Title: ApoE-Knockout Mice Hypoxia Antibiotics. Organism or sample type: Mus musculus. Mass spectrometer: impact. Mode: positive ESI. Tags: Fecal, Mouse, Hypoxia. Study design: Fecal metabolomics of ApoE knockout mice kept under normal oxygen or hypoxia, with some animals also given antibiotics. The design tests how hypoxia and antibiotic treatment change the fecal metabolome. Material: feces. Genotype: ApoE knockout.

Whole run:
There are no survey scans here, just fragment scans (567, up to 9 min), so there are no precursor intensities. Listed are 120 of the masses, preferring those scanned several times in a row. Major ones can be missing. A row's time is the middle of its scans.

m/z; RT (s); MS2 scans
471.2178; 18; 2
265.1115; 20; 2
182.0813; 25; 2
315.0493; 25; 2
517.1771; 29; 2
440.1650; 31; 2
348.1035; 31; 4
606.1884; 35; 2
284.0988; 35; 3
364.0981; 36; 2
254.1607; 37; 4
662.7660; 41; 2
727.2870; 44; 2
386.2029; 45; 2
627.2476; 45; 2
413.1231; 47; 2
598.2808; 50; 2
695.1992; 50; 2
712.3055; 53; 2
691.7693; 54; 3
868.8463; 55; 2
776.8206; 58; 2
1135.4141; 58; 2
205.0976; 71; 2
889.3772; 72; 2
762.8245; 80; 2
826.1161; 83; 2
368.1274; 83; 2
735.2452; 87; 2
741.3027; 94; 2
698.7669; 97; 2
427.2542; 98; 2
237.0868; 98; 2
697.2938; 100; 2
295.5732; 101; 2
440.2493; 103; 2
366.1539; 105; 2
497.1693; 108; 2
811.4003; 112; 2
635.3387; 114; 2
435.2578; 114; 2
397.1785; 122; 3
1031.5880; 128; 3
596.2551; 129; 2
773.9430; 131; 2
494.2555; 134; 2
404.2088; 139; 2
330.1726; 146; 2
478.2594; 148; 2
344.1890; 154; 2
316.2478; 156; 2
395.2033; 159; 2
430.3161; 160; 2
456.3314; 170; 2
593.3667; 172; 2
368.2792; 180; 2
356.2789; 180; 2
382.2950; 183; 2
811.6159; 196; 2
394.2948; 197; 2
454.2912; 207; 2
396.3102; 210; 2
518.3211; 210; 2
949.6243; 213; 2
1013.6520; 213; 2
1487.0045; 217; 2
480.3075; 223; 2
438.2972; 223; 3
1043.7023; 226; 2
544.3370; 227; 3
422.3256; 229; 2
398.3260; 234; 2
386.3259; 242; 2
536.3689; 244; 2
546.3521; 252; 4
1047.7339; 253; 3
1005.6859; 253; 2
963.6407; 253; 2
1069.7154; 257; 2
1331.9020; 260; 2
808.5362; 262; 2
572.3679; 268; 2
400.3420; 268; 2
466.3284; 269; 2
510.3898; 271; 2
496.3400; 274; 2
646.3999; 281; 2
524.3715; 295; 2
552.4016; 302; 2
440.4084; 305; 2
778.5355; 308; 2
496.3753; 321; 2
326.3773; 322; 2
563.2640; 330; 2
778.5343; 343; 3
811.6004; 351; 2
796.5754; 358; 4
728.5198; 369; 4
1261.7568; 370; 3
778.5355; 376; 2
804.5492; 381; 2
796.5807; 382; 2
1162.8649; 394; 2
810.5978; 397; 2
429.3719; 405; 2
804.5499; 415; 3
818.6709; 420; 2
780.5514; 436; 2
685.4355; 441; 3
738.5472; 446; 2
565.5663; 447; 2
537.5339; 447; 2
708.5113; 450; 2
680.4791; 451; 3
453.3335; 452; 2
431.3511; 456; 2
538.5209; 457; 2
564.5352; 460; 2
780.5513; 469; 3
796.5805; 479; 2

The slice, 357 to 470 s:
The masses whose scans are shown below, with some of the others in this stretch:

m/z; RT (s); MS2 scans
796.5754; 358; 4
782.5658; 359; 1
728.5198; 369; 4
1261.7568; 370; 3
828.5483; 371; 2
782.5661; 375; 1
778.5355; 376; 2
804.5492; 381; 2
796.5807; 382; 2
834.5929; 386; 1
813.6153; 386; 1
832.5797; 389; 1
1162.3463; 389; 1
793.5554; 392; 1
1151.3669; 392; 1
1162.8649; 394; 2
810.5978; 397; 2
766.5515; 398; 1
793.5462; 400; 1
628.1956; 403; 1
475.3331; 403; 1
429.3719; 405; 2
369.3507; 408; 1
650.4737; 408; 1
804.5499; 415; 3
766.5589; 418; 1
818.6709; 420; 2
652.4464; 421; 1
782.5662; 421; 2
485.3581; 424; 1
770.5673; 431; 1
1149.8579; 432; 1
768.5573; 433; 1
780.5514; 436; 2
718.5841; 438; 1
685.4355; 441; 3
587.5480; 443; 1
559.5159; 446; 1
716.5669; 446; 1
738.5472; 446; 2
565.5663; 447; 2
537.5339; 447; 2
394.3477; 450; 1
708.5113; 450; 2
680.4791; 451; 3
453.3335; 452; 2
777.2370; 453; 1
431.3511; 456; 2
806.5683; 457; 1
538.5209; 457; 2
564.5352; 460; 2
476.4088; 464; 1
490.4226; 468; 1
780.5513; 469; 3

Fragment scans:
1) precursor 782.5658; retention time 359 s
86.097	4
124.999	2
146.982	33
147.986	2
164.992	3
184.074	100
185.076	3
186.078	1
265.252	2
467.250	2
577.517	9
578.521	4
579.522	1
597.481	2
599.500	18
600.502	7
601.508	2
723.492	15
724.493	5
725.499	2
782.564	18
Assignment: Assigned product ions: 723.492 C39H73NaO8P+, 146.982 C2H5NaO4P+. Composition C42H82NNaO8P+; not identified further. Confidence 0.97.

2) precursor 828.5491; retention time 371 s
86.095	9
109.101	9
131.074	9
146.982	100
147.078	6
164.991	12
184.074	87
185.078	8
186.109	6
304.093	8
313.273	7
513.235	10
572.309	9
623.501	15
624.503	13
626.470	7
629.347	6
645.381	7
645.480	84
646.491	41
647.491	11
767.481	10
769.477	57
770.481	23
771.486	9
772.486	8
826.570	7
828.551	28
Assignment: Fragment formulas: 769.477 C43H71NaO8P+, 513.235 C27H39NaO6P+, 164.991 C2H7NaO5P+, 146.982 C2H5NaO4P+. Composition C46H80NNaO8P+; not identified further. Confidence 0.98.

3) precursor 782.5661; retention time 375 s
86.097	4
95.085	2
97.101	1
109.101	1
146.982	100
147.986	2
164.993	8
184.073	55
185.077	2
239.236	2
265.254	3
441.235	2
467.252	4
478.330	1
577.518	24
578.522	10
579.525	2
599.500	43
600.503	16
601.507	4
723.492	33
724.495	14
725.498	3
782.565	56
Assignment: C42H82NNaO8P+; most likely C42H82NO8P as [M+Na]+. No structure assigned. Confidence 0.96. Likely class: Glycerophospholipids.

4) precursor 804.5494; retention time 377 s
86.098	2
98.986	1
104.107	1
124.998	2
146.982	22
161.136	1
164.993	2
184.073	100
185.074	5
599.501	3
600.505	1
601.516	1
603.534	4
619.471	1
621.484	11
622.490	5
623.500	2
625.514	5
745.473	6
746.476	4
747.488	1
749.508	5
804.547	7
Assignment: Assigned ions: 745.473 C41H71NaO8P+, 146.982 C2H5NaO4P+. Composition C44H80NNaO8P+; not identified further. Confidence 0.98. Likely class: Glycerophospholipids.

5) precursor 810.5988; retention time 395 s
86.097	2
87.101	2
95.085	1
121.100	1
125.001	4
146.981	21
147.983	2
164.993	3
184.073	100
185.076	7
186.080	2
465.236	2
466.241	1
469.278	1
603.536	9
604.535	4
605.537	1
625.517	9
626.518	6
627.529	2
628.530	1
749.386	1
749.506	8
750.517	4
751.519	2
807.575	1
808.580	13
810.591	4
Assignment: Peaks explained: 603.536 C39H71O4+, 184.073 C5H15NO4P+. C46H85NO8P+; most likely C46H84NO8P as [M+H]+. No structure assigned. Confidence 0.93.

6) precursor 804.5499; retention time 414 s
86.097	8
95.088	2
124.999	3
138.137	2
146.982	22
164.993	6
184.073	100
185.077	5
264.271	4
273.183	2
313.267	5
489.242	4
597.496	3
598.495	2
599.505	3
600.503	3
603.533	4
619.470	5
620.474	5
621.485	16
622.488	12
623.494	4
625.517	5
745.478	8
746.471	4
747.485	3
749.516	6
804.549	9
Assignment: Fragment formulas: 749.516 C43H74O8P+, 745.478 C43H70O8P+, 620.474 C37H67NO4P+, 489.242 C27H38O6P+, 184.073 C5H15NO4P+, 86.097 C5H12N+. [M+H]+ of PC 38:7, C46H78NO8P. Confidence 0.90.

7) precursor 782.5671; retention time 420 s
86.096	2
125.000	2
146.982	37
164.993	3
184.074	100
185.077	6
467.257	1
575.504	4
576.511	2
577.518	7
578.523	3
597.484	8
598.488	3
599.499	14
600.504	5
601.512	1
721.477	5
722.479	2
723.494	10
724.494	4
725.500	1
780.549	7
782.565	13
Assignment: Assigned product ions: 724.494 C38H72NNaO8P+, 723.494 C39H73NaO8P+, 146.982 C2H5NaO4P+. Composition C42H82NNaO8P+; not identified further. Confidence 0.97.

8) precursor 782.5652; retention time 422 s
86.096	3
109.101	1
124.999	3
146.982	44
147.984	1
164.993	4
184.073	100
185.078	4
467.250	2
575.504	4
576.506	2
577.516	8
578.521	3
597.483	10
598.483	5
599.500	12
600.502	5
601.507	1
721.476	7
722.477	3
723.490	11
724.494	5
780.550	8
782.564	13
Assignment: Peaks explained: 723.490 C39H73NaO8P+, 146.982 C2H5NaO4P+. Composition C42H82NNaO8P+; not identified further. Confidence 0.97.

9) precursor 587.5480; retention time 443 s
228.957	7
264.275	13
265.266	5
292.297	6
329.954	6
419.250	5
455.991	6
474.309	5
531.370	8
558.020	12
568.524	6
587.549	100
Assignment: Ion formula probably C36H72N2NaO2+. This ion alone may not settle the call.

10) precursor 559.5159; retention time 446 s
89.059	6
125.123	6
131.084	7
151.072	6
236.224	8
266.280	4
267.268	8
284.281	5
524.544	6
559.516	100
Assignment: C34H68N2NaO2+; most likely C34H68N2O2 as [M+Na]+. No structure assigned. This ion alone may not settle the call. Confidence 0.74.

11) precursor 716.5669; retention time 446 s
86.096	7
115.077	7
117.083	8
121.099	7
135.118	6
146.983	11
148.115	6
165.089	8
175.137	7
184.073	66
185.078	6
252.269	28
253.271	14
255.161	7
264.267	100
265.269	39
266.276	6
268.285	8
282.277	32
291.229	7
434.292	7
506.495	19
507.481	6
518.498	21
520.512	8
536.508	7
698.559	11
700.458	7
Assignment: Precursor loses H2O to 698.559. Small ions: 135.118 C10H15+, 86.096 C5H12N+. No confident formula. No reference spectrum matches.

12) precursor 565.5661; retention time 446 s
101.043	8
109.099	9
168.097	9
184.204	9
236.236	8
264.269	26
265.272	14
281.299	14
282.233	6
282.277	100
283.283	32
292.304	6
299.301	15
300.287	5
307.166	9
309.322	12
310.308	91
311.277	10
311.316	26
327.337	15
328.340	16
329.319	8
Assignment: Likely N-[2-(hexadecanoylamino)ethyl]octadecanamide, CCCCCCCCCCCCCCCCCC(=O)NCCNC(=O)CCCCCCCCCCCCCCC or a close isomer (C36H72N2O2, [M+H]+). A better scan would help confirm this. Confidence 0.74.

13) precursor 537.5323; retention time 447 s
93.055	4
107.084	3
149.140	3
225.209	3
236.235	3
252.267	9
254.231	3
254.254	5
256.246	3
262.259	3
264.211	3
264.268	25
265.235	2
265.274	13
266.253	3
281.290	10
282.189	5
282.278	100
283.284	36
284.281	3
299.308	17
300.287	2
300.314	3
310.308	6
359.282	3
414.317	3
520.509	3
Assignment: Elutes with scan 10, and the two masses fit one molecule, C34H68N2O2, as [M+Na]+ there and [M+H]+ here. That would make the ion C34H69N2O2+.
Possible structures for C34H68N2O2 [M+H]+ (probability): 33% N-[2-(hexadecanoylamino)ethyl]hexadecanamide, CCCCCCCCCCCCCCCC(=O)NCCNC(=O)CCCCCCCCCCCCCCC; 4% N-(2-aminoethyl)-N-hexadecanoylhexadecanamide, CCCCCCCCCCCCCCCC(=O)N(CCN)C(=O)CCCCCCCCCCCCCCC; 63% not listed

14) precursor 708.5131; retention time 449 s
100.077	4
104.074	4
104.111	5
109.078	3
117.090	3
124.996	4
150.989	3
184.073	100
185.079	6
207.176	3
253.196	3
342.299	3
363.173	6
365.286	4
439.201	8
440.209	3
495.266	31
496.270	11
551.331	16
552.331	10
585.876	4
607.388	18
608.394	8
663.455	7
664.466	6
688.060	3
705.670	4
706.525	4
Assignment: A weak lead: PS O-31:0, C37H74NO9P, [M+H]+. A better scan would help confirm this. Confidence 0.62.

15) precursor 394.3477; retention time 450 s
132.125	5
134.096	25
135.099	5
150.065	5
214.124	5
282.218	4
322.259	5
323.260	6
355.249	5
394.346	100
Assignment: Composition C28H44N+; not identified further. A better scan would help confirm this.

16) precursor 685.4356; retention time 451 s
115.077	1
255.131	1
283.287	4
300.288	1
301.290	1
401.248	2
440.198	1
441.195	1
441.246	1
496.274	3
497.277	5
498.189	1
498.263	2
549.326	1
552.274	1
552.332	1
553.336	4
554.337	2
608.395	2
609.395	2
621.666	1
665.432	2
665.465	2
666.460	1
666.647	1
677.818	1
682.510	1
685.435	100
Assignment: Ion formula probably C42H63NaO4P+. This ion alone may not settle the call.

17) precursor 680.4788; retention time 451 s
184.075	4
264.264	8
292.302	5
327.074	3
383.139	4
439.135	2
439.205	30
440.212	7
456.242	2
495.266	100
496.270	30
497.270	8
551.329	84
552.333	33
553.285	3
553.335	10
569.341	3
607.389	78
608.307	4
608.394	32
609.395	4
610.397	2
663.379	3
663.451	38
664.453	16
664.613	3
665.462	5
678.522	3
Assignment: Precursor loses NH3 to 663.451. Peaks explained: 663.451 C42H64O4P+, 607.389 C38H56O4P+, 551.329 C34H48O4P+, 495.266 C30H40O4P+. Likely Tris(2,4-di-tert-butylphenyl)phosphate, CC(C)(C)c1ccc(OP(=O)(Oc2ccc(C(C)(C)C)cc2C(C)(C)C)Oc2ccc(C(C)(C)C)cc2C(C)(C)C)c(C(C)(C)C)c1 (C42H63O4P, [M+NH4]+). Confidence 0.79. Likely class: Organic phosphoric acids and derivatives.
Possible structures for C42H63O4P [M+NH4]+ (probability): 79% Tris(2,4-di-tert-butylphenyl)phosphate, CC(C)(C)c1ccc(OP(=O)(Oc2ccc(C(C)(C)C)cc2C(C)(C)C)Oc2ccc(C(C)(C)C)cc2C(C)(C)C)c(C(C)(C)C)c1; 21% not listed

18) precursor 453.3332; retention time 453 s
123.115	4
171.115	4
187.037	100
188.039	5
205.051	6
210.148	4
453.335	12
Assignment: Ion formula probably C28H46NaO3+. Confidence 0.58.
Possible structures for C28H46O3 [M+Na]+ (probability): 11% Cc1c(O)cc2c(c1C=O)OC(C)(CCCC(C)CCCC(C)CCCC(C)C)CC2; 10% Cc1cc(O)c(C=O)c2c1OC(C)(CCCC(C)CCCC(C)CCCC(C)C)CC2; 6% CC(=O)c1c(O)ccc2c1OC(C)(CCCC(C)CCCC(C)CCCC(C)C)CC2; 4% CC(=O)c1cc2c(cc1O)OC(C)(CCCC(C)CCCC(C)CCCC(C)C)CC2; 69% not listed

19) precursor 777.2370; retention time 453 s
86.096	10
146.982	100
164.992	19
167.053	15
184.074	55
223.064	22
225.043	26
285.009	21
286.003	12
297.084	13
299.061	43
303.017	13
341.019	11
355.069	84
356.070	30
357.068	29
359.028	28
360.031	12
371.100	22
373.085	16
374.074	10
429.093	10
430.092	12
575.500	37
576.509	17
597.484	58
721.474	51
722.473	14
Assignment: Likely siloxane background ion. A better scan would help confirm this. Confidence 0.92.

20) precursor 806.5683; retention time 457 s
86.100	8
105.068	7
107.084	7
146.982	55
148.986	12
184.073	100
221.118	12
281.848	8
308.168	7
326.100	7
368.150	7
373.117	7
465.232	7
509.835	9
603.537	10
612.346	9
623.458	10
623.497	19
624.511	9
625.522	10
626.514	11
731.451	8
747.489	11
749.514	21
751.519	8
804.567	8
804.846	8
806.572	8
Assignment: Peaks explained: 749.514 C43H74O8P+, 747.489 C43H72O8P+, 221.118 C13H17O3+, 184.073 C5H15NO4P+. Probably PC 38:6, C46H80NO8P, as [M+H]+. Confidence 0.76.

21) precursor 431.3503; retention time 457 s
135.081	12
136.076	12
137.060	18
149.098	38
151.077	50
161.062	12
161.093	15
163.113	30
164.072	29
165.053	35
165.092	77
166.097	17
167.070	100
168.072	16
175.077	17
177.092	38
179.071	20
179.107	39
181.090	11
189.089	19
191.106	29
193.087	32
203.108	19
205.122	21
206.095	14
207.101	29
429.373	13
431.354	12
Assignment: Ion formula probably C28H47O3+. Confidence 0.72.
Possible structures for C28H46O3 [M+H]+ (probability): 11% CC1=C(C)C2=C(CCC(C)(CCCC(C)CCCC(C)CCCC(C)C)O2)C(=O)C1=O; 6% CC(=CCC1=C(O)C(C)=C(C)C(=O)C1=O)CCCC(C)CCCC(C)CCCC(C)C; 5% Cc1c(O)cc2c(c1C)OC(C)(CCCC(C)CCCC(C)CCCC(C)C)CC2=O; 3% Cc1c(O)cc2c(c1C=O)OC(C)(CCCC(C)CCCC(C)CCCC(C)C)CC2; 75% not listed

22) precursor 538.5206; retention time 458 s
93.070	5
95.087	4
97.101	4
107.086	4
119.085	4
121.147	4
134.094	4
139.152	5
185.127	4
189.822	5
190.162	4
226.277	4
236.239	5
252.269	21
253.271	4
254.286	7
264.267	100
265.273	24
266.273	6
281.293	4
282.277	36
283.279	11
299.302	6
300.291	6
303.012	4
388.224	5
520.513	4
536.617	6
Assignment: Fragments: 282.277 C18H36NO+, 264.267 C18H34N+, 252.269 C17H34N+. Cer 18:1;O2/16:0, C34H67NO3, [M+H]+; ceramide by its class-specific fragments.

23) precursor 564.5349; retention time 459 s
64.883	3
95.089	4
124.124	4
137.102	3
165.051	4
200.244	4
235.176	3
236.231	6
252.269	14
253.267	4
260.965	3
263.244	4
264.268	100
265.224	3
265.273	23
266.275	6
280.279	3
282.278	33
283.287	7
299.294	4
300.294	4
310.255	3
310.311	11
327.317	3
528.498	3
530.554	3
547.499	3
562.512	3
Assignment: ceramide; Cer 18:1;O2/18:1; C36H69NO3; [M+H]+.

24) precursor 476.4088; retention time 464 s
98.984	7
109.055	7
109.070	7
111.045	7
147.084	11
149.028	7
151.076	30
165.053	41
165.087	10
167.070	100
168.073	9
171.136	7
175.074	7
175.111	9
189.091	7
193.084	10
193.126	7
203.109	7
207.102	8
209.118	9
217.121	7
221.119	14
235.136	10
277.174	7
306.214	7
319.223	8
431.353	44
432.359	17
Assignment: Precursor loses C2H7N to 431.353. Fragments: 431.353 C28H47O3+, 193.084 C11H13O3+, 167.070 C9H11O3+, 151.076 C9H11O2+. Ion formula probably C30H54NO3+. Confidence 0.55.

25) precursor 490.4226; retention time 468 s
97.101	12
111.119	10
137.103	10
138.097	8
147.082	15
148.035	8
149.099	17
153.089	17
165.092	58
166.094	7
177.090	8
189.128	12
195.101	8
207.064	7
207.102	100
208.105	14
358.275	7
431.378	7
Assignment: Composition C31H56NO3+; not identified further. A better scan would help confirm this.

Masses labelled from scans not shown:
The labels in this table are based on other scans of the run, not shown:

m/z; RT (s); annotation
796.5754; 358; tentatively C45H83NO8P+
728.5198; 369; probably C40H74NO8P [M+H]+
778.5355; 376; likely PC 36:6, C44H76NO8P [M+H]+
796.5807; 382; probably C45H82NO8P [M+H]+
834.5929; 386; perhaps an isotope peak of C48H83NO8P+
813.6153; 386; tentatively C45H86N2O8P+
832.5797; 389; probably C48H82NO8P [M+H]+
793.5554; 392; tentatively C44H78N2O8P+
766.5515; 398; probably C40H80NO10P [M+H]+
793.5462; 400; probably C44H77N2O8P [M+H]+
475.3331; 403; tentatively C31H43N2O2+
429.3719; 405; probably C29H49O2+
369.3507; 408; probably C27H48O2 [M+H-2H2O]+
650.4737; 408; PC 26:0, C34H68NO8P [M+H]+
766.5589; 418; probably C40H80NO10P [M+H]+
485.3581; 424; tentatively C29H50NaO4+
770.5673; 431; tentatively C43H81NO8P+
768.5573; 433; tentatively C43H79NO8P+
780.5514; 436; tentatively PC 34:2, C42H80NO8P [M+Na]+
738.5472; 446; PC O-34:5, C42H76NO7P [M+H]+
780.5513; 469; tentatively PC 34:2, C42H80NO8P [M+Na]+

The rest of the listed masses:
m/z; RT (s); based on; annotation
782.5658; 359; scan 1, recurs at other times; C42H82NNaO8P+ (perhaps background, or a peak's tail)
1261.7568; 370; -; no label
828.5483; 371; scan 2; C46H80NNaO8P+
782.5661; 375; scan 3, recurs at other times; probably C42H82NO8P [M+Na]+ (perhaps background, or a peak's tail)
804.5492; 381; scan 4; C44H80NNaO8P+
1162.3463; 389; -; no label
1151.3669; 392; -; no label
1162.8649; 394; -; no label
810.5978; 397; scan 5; probably C46H84NO8P [M+H]+
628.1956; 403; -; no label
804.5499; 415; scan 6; PC 38:7, C46H78NO8P [M+H]+
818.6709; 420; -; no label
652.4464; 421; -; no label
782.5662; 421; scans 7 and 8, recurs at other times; C42H82NNaO8P+ (perhaps background, or a peak's tail)
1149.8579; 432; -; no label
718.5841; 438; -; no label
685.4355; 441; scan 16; tentatively C42H63NaO4P+
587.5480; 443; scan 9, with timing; probably [M+Na]+ of the molecule that gives 565.5663 (likely N-[2-(hexadecanoylamino)ethyl]octadecanamide or an isomer), usually a lab contaminant
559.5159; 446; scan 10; probably C34H68N2O2 [M+Na]+
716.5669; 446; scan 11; no label
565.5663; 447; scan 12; likely N-[2-(hexadecanoylamino)ethyl]octadecanamide or an isomer, C36H72N2O2 [M+H]+, usually a lab contaminant
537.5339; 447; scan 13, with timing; probably [M+H]+ of the molecule that gives 559.5159 (C34H68N2O2)
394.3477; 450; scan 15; probably C28H44N+
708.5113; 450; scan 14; tentatively PS O-31:0, C37H74NO9P [M+H]+
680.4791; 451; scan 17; likely Tris(2,4-di-tert-butylphenyl)phosphate, C42H63O4P [M+NH4]+, usually a lab contaminant
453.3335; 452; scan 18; tentatively C28H46NaO3+
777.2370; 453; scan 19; probably a siloxane background ion
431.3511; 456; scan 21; tentatively C28H47O3+
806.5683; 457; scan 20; likely PC 38:6, C46H80NO8P [M+H]+
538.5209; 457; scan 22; Cer 18:1;O2/16:0, C34H67NO3 [M+H]+
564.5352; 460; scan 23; Cer 18:1;O2/18:1, C36H69NO3 [M+H]+
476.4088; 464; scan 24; tentatively C30H54NO3+
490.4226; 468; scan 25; probably C31H56NO3+

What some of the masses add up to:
- At 446 s, 2 masses probably come from one molecule, C34H68N2O2: 559.5159 [M+Na]+ and 537.5339 [M+H]+.
- At 447 s, 2 masses probably come from one molecule, likely N-[2-(hexadecanoylamino)ethyl]octadecanamide or an isomer (C36H72N2O2), usually a lab contaminant: 565.5663 [M+H]+ and 587.5480 [M+Na]+.